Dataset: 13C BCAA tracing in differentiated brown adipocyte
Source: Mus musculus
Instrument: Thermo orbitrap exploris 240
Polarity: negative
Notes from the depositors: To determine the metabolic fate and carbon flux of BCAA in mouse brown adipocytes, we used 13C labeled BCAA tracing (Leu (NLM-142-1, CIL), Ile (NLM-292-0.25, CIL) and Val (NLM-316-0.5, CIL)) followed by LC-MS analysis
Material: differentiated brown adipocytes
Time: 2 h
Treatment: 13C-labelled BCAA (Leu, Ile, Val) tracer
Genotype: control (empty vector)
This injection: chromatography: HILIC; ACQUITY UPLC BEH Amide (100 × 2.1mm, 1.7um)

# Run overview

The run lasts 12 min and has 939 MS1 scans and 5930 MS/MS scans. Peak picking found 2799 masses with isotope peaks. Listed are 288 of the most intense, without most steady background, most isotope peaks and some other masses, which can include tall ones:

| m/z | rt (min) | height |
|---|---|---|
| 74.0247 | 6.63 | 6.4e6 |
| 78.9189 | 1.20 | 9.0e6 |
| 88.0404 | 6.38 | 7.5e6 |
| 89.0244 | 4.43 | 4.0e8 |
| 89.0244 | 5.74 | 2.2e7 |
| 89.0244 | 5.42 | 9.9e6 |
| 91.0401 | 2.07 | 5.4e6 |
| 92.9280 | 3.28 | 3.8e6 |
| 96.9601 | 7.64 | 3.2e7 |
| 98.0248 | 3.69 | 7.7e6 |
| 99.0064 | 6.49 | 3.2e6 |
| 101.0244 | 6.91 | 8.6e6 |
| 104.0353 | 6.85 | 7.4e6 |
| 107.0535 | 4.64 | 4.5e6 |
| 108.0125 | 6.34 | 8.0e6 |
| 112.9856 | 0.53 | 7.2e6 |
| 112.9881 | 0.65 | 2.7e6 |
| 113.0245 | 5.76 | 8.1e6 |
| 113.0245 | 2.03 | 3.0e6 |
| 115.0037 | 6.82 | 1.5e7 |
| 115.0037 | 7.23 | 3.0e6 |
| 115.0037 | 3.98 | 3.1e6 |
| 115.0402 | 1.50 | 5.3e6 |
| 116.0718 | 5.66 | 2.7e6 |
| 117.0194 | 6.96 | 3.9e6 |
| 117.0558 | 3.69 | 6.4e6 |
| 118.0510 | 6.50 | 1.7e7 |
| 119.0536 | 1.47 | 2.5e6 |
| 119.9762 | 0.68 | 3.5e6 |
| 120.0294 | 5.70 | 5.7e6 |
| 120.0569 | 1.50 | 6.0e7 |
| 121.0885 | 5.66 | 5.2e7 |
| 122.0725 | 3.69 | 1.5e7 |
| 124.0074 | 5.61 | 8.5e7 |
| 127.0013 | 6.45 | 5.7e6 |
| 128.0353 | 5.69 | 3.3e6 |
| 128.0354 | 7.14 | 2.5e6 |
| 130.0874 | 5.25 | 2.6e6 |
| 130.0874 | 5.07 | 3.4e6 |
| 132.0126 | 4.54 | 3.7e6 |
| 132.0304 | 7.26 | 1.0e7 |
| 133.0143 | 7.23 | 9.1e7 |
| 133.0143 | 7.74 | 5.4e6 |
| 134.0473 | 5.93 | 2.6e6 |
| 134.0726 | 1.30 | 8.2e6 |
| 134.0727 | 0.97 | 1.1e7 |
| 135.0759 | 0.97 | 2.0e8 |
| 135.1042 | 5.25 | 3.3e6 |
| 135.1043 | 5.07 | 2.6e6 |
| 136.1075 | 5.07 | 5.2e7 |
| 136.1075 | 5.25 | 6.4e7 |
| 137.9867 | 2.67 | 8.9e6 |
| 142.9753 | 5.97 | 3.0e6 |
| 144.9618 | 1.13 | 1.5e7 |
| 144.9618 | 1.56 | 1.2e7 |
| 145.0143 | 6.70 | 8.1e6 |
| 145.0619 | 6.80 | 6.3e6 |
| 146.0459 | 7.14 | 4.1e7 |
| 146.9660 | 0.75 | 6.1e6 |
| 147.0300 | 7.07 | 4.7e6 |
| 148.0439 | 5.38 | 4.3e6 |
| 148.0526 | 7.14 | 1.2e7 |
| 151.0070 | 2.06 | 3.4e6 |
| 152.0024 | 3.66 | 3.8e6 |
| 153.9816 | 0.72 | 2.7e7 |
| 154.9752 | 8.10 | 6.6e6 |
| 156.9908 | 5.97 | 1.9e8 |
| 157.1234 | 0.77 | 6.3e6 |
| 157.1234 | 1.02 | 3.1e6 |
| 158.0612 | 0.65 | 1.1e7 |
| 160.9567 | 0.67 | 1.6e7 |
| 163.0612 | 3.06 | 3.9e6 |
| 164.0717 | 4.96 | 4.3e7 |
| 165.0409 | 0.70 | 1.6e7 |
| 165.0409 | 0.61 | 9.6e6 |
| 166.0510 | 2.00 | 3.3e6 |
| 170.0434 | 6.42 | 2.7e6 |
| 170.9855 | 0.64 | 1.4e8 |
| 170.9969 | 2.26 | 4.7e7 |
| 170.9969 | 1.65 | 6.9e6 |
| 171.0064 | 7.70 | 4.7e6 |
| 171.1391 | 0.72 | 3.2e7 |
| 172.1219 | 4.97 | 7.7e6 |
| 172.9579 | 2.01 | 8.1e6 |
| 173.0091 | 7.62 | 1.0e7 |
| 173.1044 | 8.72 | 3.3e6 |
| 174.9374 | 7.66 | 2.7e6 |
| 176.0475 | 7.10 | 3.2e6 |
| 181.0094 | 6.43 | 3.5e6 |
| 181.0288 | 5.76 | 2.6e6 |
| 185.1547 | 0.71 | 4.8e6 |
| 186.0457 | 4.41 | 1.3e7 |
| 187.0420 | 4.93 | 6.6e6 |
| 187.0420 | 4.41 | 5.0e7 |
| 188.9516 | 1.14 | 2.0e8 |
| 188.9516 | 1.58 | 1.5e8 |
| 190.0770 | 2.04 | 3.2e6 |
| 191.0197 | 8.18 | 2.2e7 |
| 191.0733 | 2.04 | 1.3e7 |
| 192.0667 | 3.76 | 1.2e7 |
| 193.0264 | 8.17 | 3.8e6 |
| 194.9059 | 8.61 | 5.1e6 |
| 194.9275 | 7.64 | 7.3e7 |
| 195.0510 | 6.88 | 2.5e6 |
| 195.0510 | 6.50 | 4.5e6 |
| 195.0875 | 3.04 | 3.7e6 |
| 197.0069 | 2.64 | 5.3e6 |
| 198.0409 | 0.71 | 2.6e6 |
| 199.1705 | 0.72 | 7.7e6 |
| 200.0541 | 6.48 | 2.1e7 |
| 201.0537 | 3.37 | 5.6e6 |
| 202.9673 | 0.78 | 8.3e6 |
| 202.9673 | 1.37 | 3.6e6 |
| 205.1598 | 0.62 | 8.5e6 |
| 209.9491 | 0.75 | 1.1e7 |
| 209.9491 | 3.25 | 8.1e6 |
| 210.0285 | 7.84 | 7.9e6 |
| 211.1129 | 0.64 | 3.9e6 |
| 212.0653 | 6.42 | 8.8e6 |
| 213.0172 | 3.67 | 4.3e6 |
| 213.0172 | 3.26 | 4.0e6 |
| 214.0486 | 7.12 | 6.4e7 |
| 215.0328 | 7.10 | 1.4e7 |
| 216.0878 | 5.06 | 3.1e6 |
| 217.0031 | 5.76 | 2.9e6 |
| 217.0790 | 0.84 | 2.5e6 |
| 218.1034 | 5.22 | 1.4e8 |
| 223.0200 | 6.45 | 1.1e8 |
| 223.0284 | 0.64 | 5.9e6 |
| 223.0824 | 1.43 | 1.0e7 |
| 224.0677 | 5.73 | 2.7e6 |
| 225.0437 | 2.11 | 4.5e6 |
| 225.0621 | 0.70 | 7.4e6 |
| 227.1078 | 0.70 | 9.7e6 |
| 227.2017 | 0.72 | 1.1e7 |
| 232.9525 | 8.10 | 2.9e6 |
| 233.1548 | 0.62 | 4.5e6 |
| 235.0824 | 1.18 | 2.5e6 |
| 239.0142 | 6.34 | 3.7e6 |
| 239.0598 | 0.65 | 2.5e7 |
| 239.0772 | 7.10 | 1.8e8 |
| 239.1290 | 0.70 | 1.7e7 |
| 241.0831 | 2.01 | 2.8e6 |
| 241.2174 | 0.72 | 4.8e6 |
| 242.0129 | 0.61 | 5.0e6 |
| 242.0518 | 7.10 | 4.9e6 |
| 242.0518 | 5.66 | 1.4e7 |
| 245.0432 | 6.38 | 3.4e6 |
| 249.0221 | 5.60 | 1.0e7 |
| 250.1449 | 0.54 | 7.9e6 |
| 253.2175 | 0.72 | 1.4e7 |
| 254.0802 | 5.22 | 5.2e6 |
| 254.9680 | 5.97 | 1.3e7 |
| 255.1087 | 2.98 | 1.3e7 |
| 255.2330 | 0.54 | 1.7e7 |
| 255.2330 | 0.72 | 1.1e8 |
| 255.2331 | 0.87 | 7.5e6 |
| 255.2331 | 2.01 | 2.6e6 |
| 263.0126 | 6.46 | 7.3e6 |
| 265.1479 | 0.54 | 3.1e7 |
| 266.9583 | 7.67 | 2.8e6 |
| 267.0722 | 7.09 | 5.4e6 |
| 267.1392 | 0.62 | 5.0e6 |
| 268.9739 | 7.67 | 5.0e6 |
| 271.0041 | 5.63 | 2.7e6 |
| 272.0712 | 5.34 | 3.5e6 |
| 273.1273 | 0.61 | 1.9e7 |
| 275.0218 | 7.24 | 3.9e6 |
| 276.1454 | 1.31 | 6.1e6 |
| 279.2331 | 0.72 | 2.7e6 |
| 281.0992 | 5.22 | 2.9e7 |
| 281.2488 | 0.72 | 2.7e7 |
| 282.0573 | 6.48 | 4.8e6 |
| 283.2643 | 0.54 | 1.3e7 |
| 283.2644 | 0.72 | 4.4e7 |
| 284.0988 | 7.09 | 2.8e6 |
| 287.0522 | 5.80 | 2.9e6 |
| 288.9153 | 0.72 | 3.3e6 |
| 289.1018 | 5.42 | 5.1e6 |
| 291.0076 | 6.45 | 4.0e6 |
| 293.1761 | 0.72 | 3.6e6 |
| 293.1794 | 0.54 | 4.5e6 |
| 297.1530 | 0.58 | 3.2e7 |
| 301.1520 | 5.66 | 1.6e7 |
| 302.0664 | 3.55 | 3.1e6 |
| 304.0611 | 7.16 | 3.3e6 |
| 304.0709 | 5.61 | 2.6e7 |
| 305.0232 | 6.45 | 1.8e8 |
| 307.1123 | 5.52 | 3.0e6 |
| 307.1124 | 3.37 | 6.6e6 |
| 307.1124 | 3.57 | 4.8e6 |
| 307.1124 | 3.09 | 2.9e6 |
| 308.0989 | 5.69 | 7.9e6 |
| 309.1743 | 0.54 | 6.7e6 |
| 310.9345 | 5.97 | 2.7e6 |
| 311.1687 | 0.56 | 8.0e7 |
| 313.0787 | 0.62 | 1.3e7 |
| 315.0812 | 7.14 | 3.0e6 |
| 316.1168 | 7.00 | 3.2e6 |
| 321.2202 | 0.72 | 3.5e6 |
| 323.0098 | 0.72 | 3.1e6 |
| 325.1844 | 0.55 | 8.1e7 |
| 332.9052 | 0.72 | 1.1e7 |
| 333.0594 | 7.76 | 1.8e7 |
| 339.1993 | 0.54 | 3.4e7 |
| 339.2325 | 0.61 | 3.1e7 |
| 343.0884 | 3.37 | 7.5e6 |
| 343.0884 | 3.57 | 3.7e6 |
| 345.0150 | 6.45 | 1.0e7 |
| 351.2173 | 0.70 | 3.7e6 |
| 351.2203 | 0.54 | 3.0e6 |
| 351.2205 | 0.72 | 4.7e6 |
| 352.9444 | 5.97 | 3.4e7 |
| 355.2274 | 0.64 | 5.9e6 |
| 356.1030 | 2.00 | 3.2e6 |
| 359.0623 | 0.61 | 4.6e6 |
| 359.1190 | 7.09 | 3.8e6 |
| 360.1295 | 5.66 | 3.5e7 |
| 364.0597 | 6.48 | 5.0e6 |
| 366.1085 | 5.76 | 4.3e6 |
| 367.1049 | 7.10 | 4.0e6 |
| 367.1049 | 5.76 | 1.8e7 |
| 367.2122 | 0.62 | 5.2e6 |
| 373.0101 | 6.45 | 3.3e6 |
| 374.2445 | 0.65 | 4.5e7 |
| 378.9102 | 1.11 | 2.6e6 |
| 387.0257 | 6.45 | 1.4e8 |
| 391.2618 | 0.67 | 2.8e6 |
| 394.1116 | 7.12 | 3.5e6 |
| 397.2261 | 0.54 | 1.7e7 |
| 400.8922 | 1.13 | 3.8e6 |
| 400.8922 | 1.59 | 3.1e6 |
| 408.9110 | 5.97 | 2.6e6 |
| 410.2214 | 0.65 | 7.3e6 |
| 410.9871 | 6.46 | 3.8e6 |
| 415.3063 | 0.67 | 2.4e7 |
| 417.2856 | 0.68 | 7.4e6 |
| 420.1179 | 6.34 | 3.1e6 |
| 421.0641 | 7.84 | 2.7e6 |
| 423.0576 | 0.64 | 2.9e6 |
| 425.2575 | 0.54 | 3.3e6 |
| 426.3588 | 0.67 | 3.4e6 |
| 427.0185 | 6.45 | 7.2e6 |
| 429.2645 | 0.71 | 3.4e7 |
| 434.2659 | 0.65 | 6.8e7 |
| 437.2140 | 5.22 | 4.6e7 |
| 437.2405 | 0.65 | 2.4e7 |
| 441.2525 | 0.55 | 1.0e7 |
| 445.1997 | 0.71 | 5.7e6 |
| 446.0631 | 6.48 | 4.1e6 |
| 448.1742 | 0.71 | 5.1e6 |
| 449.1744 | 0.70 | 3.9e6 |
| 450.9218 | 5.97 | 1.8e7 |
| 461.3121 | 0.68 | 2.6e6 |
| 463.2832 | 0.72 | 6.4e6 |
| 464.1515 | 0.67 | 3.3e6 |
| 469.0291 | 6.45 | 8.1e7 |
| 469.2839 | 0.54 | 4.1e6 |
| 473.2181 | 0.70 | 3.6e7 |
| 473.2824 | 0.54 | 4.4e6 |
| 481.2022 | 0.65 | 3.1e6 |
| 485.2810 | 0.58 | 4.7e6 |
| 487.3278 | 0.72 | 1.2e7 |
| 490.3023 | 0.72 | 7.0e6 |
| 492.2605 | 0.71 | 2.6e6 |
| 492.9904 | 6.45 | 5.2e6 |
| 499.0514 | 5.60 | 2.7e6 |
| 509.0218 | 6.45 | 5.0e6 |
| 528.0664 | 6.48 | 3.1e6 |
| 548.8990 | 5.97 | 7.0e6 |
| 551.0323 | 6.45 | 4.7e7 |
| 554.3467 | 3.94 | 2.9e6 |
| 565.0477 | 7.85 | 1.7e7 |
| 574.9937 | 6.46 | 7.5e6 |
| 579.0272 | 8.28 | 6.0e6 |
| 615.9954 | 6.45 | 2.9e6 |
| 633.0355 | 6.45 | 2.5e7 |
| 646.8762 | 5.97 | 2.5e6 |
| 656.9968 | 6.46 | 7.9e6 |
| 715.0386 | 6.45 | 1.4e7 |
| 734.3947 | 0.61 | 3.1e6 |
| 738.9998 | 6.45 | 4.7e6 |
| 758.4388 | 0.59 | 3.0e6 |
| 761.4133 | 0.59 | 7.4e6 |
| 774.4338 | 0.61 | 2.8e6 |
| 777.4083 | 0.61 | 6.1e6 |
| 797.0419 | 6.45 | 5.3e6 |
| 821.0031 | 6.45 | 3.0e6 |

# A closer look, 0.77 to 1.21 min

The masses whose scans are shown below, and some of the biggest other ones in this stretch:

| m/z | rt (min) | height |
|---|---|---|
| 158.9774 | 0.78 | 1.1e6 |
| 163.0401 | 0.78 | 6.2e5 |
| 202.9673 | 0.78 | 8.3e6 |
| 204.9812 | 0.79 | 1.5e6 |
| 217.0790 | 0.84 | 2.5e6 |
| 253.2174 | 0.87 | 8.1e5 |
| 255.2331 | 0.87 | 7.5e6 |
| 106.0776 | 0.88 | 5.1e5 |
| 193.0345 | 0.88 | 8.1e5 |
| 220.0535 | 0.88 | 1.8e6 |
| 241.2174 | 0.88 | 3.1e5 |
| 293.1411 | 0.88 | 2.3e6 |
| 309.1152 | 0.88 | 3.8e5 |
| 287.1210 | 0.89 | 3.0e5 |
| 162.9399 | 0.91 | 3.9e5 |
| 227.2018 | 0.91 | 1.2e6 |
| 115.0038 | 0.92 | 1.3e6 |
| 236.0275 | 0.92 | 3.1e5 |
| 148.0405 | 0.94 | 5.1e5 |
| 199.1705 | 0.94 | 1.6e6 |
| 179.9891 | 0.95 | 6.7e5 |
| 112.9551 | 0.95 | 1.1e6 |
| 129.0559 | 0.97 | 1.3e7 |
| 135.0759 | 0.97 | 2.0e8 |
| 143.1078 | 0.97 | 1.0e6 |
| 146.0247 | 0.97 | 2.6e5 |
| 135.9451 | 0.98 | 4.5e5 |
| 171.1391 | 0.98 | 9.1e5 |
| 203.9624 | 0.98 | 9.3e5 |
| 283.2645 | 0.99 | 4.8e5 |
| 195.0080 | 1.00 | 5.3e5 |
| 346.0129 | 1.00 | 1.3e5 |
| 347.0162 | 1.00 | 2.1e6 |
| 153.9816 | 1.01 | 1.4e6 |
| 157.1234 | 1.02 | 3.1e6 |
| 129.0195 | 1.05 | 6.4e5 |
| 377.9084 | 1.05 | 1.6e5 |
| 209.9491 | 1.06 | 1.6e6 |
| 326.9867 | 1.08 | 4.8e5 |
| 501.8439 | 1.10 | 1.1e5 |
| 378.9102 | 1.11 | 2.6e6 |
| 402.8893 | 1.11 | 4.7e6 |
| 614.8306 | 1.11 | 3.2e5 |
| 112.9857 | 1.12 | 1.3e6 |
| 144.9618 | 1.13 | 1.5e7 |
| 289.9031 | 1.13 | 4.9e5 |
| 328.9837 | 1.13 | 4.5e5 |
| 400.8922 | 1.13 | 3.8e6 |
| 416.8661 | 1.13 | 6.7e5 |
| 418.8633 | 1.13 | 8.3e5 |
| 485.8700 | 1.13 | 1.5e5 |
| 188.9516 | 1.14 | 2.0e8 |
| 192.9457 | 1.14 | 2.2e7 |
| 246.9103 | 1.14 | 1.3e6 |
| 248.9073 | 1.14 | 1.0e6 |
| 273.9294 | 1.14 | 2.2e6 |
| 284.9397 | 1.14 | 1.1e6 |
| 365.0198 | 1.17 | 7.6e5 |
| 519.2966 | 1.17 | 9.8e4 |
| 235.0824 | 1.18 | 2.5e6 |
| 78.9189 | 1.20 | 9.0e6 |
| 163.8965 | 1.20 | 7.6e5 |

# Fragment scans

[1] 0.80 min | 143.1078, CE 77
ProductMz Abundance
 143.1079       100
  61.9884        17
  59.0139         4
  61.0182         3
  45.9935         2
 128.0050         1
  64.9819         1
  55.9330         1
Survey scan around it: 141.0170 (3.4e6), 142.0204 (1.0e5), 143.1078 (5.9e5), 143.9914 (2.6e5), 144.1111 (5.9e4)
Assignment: Composition C8H15O2-; not identified further.

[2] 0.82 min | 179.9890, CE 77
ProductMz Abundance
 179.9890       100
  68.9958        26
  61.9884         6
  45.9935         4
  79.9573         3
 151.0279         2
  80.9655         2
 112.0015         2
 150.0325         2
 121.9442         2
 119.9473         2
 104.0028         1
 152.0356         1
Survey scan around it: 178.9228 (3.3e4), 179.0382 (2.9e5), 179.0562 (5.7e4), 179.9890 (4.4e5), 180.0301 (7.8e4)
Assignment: Ion formula probably C3F6NO-. This scan alone may not settle the call.
Peak formulas, by exact mass: 179.9890: precursor | 68.9958: CF3-

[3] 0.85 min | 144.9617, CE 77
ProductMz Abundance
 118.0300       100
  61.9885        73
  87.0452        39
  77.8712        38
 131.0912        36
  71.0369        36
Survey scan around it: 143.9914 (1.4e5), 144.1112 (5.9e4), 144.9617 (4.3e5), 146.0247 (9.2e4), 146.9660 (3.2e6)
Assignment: Composition C6H3Cl2-; not identified further. May be an in-source fragment. Some main peaks are unassigned, so the spectrum may be mixed.

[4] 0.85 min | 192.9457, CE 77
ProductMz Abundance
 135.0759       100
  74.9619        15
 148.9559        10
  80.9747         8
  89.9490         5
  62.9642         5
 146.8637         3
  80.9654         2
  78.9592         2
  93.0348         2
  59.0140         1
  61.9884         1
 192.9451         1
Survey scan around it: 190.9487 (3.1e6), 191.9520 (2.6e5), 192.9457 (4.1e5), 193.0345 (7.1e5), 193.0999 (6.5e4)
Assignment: Reads as inorganic or metal-containing ion. The spectrum may be mixed.

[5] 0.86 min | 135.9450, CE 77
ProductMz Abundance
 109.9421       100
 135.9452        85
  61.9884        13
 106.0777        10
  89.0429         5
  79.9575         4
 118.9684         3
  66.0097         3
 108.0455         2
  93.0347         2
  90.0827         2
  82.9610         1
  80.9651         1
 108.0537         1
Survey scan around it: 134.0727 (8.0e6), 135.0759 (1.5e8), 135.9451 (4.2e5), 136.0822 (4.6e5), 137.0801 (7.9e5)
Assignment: Reads as inorganic or metal-containing ion. The spectrum may be mixed.

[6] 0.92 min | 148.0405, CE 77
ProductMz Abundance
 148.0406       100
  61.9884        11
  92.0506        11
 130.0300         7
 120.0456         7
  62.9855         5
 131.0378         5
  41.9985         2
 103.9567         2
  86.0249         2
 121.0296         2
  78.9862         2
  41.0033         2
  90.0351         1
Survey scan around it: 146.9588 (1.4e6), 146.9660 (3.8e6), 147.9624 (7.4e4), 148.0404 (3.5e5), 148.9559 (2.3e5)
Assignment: Composition C8H6NO2-; not identified further.
Peak formulas, by exact mass: 148.0406: precursor | 131.0378: C8H5NO-• | 121.0296: C7H5O2- (HCN lost) | 120.0456: C7H6NO- (CO lost) | 92.0506: C6H6N- (C2O2 lost) | 90.0351: C6H4N- (C2H2O2 lost) | 41.9985: CNO- | 41.0033: C2HO-

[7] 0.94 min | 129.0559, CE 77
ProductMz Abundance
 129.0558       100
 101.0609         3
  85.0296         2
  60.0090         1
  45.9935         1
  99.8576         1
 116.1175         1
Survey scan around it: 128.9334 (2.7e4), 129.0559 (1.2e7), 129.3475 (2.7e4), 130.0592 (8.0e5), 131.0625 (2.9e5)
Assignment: Tentatively 2-Oxohexanoic acid, CCCCC(=O)C(=O)O (C6H10O3, [M-H]-). Likely class: Keto acids and derivatives.
Chance of each structure for C6H10O3 [M-H]-: 2-Oxohexanoic acid, CCCCC(=O)C(=O)O, p=0.51 | 4-methyl-2-oxopentanoic acid, CC(C)CC(=O)C(=O)O, p=0.05 | not listed, p=0.44
Peak formulas, by exact mass: 129.0558: precursor | 101.0609: C5H9O2- (CO lost) | 85.0296: C4H5O2- (C2H4O lost)

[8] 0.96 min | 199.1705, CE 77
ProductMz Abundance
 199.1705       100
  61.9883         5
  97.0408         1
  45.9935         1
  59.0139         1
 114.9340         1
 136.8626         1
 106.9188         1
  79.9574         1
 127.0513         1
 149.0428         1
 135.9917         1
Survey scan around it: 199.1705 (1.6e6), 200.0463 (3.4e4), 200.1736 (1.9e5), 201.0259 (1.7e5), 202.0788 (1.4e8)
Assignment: Ion formula probably C12H23O2-.

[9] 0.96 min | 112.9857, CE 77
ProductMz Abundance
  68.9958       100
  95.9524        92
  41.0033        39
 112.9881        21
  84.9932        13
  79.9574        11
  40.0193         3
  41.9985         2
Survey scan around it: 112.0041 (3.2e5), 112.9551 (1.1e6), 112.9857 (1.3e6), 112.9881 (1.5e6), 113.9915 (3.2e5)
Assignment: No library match. No formula scored well. Neutral losses: CO2 to 68.9958. Fragments with one fitting formula: 41.0033 C2HO-. The spectrum may be mixed.

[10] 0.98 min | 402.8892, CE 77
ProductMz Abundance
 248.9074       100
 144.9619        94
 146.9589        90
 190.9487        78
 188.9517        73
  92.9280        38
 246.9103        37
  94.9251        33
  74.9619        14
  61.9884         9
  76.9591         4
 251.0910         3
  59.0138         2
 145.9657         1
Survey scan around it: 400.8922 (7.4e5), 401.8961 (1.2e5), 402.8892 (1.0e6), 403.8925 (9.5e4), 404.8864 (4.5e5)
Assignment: Reads as inorganic or metal-containing ion.

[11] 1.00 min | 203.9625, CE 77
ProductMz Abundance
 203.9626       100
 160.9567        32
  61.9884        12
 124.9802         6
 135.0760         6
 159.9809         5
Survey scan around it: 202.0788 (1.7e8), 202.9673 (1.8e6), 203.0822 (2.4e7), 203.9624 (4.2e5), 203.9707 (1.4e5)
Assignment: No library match. No formula scored well. Neutral losses: HNCO to 160.9567.

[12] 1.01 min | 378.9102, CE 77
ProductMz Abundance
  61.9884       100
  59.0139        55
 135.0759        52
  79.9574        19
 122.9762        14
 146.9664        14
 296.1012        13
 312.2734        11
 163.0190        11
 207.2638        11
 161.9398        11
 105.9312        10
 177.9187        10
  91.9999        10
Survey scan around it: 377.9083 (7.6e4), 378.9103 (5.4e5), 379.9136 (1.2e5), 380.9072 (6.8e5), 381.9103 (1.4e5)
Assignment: Composition C14H7Cl4O4-; not identified further. This ion alone may not settle the call. Some main peaks are unassigned, so the spectrum may be mixed.

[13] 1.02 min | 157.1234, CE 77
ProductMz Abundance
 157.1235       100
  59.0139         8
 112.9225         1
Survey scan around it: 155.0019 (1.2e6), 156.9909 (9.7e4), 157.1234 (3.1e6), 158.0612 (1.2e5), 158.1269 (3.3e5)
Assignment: Likely formula C9H18O2 ([M-H]-, ion C9H17O2-).
Chance of each structure for C9H18O2 [M-H]-: 3-ethyl-3,4-dimethylpentanoic acid, CCC(C)(CC(=O)O)C(C)C, p=0.04 | 3,5,5-trimethyl-hexanoic acid, CC(CC(=O)O)CC(C)(C)C, p=0.04 | Heptyl acetate, CCCCCCCOC(C)=O, p=0.04 | not listed, p=0.88
Peak formulas, by exact mass: 157.1235: precursor | 59.0139: C2H3O2- (C7H14 lost)

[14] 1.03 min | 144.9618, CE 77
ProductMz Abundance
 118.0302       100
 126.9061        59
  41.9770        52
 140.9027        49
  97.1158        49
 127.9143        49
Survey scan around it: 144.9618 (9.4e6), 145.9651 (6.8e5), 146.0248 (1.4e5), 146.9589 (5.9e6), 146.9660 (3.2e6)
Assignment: Composition C6H3Cl2-; not identified further. May be an in-source fragment. Some main peaks are unassigned, so the spectrum may be mixed.

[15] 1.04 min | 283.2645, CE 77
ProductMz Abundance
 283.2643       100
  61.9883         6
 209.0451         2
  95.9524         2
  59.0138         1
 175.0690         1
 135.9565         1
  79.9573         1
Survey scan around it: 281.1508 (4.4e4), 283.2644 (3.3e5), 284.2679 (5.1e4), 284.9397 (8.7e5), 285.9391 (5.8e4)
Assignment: Composition C18H35O2-; not identified further.

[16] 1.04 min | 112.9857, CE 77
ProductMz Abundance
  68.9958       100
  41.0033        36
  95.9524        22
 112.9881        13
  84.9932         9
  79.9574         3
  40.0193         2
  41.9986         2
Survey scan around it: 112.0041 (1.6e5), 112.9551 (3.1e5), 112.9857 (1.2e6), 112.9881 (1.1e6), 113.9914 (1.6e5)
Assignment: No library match. No formula scored well. Neutral losses: CO2 to 68.9958. Fragments with one fitting formula: 41.0033 C2HO-. The spectrum may be mixed.

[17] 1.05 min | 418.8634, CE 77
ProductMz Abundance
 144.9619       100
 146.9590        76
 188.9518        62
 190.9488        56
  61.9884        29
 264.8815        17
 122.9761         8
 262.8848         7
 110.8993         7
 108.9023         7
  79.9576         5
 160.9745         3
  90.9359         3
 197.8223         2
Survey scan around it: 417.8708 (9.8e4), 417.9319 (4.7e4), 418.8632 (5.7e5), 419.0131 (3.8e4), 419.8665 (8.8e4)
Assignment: Reads as inorganic or metal-containing ion.

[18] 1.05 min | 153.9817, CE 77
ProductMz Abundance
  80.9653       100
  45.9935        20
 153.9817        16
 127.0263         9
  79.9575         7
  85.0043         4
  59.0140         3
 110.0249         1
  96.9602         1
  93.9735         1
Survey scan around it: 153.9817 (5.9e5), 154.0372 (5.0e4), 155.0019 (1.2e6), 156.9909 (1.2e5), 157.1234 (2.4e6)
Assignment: [M-H]- of C2H5NO5S, probably 2-nitroethanesulfonic acid, O=[N+]([O-])CCS(=O)(=O)O. Likely class: Organic sulfonic acids and derivatives.
Chance of each structure for C2H5NO5S [M-H]-: 2-nitroethanesulfonic acid, O=[N+]([O-])CCS(=O)(=O)O, p=0.80 | not listed, p=0.20
Peak formulas, by exact mass: 153.9817: precursor | 80.9653: HO3S- (C2H3NO2 lost)

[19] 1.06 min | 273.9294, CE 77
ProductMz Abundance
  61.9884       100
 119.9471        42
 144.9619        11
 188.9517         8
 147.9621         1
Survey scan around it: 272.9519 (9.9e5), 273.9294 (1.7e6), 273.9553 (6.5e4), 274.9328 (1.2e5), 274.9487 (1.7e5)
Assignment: Reads as inorganic or metal-containing ion.

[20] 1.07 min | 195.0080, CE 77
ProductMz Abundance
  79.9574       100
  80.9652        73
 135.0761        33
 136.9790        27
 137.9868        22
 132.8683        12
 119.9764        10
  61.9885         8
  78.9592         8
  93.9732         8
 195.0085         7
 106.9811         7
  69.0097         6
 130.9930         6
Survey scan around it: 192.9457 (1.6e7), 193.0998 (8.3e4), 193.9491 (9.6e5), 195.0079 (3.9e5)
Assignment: Likely formula C4H8N2O5S ([M-H]-, ion C4H7N2O5S-).
Peak formulas, by exact mass: 195.0085: precursor | 137.9868: C2H4NO4S- (C2H3NO lost) | 130.9930: C3H3N2O2S- (CH2O2 + H2O lost) | 119.9764: C2H2NO3S- (C2H5NO2 lost) | 106.9811: C2H3O3S- (C2H4N2O2 lost) | 80.9652: HO3S- | 69.0097: C2HN2O-

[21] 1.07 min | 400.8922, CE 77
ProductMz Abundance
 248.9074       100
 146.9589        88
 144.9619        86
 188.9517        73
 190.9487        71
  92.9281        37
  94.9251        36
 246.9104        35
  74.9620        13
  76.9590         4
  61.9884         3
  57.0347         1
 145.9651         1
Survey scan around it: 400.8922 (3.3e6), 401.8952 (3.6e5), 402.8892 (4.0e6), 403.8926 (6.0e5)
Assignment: Reads as inorganic or metal-containing ion.

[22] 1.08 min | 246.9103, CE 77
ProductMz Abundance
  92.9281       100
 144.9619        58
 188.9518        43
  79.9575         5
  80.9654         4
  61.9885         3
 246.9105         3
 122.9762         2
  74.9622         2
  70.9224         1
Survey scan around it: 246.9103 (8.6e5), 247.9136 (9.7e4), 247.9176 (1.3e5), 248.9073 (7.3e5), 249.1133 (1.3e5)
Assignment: Reads as inorganic or metal-containing ion.

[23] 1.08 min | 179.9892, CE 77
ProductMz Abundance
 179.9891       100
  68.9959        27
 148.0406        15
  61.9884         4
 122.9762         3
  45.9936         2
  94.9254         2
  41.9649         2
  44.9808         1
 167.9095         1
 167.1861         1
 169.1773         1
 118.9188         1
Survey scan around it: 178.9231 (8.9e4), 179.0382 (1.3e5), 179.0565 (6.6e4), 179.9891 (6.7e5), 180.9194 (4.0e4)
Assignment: Ion formula probably C3F6NO-. This scan alone may not settle the call.
Peak formulas, by exact mass: 179.9891: precursor | 68.9959: CF3-

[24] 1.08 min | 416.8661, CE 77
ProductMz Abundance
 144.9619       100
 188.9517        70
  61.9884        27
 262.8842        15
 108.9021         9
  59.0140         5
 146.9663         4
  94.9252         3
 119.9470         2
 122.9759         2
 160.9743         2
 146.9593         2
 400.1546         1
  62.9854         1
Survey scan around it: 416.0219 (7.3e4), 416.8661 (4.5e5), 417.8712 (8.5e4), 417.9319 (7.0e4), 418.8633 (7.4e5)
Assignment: Reads as inorganic or metal-containing ion.

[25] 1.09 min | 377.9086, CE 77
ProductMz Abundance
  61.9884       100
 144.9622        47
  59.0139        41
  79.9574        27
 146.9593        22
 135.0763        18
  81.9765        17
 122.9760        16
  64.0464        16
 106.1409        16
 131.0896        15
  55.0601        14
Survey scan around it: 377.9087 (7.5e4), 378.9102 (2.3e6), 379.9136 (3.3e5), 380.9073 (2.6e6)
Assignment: Reads as inorganic or metal-containing ion.

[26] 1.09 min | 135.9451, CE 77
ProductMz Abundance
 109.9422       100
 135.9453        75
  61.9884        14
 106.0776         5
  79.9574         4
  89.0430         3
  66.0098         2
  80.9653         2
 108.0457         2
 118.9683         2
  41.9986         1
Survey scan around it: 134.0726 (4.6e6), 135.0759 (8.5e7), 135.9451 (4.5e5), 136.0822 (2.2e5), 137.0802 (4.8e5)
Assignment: Reads as inorganic or metal-containing ion.

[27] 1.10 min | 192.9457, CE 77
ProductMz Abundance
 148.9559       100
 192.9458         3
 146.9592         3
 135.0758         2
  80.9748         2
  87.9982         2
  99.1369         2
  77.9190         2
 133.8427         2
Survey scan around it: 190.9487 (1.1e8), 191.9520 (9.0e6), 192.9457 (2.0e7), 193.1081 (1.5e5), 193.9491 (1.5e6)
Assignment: Reads as inorganic or metal-containing ion. This scan alone may not settle the call.

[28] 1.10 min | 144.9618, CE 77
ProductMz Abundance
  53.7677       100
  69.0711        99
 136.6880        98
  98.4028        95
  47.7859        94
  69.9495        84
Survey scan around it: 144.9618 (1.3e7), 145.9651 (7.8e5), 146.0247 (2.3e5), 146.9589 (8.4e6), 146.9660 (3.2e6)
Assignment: Composition C6H3Cl2-; not identified further. May be an in-source fragment. Some main peaks are unassigned, so the spectrum may be mixed.

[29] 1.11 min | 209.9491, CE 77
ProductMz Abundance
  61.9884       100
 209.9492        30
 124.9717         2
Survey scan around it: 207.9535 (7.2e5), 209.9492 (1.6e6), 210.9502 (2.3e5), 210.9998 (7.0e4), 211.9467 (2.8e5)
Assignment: Reads as inorganic or metal-containing ion. This scan alone may not settle the call.

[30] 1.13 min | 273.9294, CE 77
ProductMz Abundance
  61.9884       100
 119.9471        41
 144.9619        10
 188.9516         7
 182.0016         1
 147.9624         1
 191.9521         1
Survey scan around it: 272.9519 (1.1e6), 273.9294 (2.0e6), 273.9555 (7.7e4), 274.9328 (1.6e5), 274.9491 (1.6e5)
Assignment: Reads as inorganic or metal-containing ion.

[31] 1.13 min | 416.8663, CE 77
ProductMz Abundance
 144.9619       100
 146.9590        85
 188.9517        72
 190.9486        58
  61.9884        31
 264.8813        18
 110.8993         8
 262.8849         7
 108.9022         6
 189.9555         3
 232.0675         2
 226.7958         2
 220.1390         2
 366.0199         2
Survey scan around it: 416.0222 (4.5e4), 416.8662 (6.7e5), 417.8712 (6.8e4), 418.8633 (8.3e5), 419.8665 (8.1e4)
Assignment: Reads as inorganic or metal-containing ion.

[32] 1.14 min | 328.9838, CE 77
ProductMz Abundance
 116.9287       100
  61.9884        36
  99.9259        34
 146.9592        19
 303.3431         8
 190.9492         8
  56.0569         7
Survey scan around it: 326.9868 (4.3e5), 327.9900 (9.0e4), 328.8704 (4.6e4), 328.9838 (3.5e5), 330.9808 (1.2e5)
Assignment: Reads as inorganic or metal-containing ion.

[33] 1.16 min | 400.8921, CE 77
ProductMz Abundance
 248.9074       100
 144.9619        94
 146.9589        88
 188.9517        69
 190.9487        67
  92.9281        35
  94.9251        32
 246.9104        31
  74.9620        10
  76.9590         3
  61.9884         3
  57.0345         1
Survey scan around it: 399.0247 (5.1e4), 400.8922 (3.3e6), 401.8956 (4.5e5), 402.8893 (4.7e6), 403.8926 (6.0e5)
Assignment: Reads as inorganic or metal-containing ion.

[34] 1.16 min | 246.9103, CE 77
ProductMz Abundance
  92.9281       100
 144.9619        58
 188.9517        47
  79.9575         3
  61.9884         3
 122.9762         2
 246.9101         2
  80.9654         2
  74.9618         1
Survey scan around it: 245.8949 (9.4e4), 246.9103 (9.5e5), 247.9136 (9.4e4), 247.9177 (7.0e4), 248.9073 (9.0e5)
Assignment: Reads as inorganic or metal-containing ion.

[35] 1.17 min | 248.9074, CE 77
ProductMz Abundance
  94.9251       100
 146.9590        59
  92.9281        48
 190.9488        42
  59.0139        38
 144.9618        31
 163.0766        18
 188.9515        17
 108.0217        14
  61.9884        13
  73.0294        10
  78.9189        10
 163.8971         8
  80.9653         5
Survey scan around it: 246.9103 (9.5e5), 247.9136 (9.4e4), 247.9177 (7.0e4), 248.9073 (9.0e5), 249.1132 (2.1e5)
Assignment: Reads as inorganic or metal-containing ion.

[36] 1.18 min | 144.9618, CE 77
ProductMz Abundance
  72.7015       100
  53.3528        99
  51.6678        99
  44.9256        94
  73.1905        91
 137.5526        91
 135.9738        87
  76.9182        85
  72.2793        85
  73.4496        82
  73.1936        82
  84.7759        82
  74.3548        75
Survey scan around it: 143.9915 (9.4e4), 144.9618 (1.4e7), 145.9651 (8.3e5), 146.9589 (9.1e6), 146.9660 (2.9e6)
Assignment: Ion formula probably C6H3Cl2-. Some main peaks are unassigned, so the spectrum may be mixed.

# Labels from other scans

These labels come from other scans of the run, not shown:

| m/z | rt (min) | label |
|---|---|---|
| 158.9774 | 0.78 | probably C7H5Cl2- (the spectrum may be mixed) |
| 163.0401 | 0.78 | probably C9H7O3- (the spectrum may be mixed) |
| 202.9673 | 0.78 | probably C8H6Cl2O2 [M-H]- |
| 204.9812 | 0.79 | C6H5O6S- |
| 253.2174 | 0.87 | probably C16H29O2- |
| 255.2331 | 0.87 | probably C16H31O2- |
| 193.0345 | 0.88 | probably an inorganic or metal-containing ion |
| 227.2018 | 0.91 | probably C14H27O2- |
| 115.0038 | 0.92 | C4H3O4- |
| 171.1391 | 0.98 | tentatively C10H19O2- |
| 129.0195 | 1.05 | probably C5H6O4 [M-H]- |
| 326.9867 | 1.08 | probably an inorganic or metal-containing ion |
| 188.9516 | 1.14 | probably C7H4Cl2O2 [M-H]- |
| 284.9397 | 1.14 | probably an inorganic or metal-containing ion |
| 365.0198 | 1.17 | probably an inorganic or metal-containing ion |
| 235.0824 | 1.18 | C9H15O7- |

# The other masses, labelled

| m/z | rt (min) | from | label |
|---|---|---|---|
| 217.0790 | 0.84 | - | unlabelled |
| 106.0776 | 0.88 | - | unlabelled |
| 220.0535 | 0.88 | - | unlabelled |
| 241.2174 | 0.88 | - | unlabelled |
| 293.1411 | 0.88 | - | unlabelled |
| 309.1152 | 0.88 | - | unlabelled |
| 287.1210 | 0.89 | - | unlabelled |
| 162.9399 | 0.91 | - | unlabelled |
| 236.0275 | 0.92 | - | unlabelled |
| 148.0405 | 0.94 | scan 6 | C8H6NO2- |
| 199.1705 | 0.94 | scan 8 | tentatively C12H23O2- |
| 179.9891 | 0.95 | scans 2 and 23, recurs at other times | tentatively C3F6NO- (perhaps background, or a peak's tail) |
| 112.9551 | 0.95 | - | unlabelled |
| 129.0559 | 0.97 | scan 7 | tentatively 2-Oxohexanoic acid, C6H10O3 [M-H]- |
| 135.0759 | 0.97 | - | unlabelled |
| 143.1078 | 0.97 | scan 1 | probably C8H15O2- |
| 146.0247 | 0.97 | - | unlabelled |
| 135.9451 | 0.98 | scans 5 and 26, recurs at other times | probably an inorganic or metal-containing ion (perhaps background, or a peak's tail) |
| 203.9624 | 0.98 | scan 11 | unlabelled |
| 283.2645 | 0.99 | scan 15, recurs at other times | probably C18H35O2- (perhaps background, or a peak's tail) |
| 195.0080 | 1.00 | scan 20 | probably C4H8N2O5S [M-H]- |
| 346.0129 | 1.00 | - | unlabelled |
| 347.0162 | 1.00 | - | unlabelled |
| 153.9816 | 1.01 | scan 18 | likely 2-nitroethanesulfonic acid, C2H5NO5S [M-H]- |
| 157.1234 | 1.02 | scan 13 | probably C9H18O2 [M-H]- |
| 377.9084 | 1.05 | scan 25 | probably an inorganic or metal-containing ion |
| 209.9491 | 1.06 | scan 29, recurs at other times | probably an inorganic or metal-containing ion (perhaps background, or a peak's tail) |
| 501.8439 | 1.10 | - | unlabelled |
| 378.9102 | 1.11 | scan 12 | probably C14H7Cl4O4- (the spectrum may be mixed) |
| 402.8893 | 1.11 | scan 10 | probably an inorganic or metal-containing ion |
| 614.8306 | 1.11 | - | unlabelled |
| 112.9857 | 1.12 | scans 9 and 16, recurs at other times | unlabelled (perhaps background, or a peak's tail) |
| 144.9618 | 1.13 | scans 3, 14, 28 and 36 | probably C6H3Cl2- (the spectrum may be mixed) |
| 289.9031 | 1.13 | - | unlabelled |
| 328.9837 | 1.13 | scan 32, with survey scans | probably an isotope peak of 326.9867 |
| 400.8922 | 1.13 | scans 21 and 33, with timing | probably [2M+Na-2H]- of the molecule that gives 188.9516 (C7H4Cl2O2) |
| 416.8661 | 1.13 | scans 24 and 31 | probably an inorganic or metal-containing ion |
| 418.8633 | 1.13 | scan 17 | probably an inorganic or metal-containing ion |
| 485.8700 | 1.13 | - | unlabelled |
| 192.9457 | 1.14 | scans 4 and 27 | probably an inorganic or metal-containing ion |
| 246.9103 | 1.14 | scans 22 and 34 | probably an inorganic or metal-containing ion |
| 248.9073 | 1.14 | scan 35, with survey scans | probably an isotope peak of 246.9103 |
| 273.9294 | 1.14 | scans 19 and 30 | probably an inorganic or metal-containing ion |
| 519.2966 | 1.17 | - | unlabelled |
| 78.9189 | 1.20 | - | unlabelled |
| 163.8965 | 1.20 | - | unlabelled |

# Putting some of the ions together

- At 1.14 min, 2 masses probably come from one molecule, C7H4Cl2O2: 188.9516 [M-H]- and 400.8922 [2M+Na-2H]-.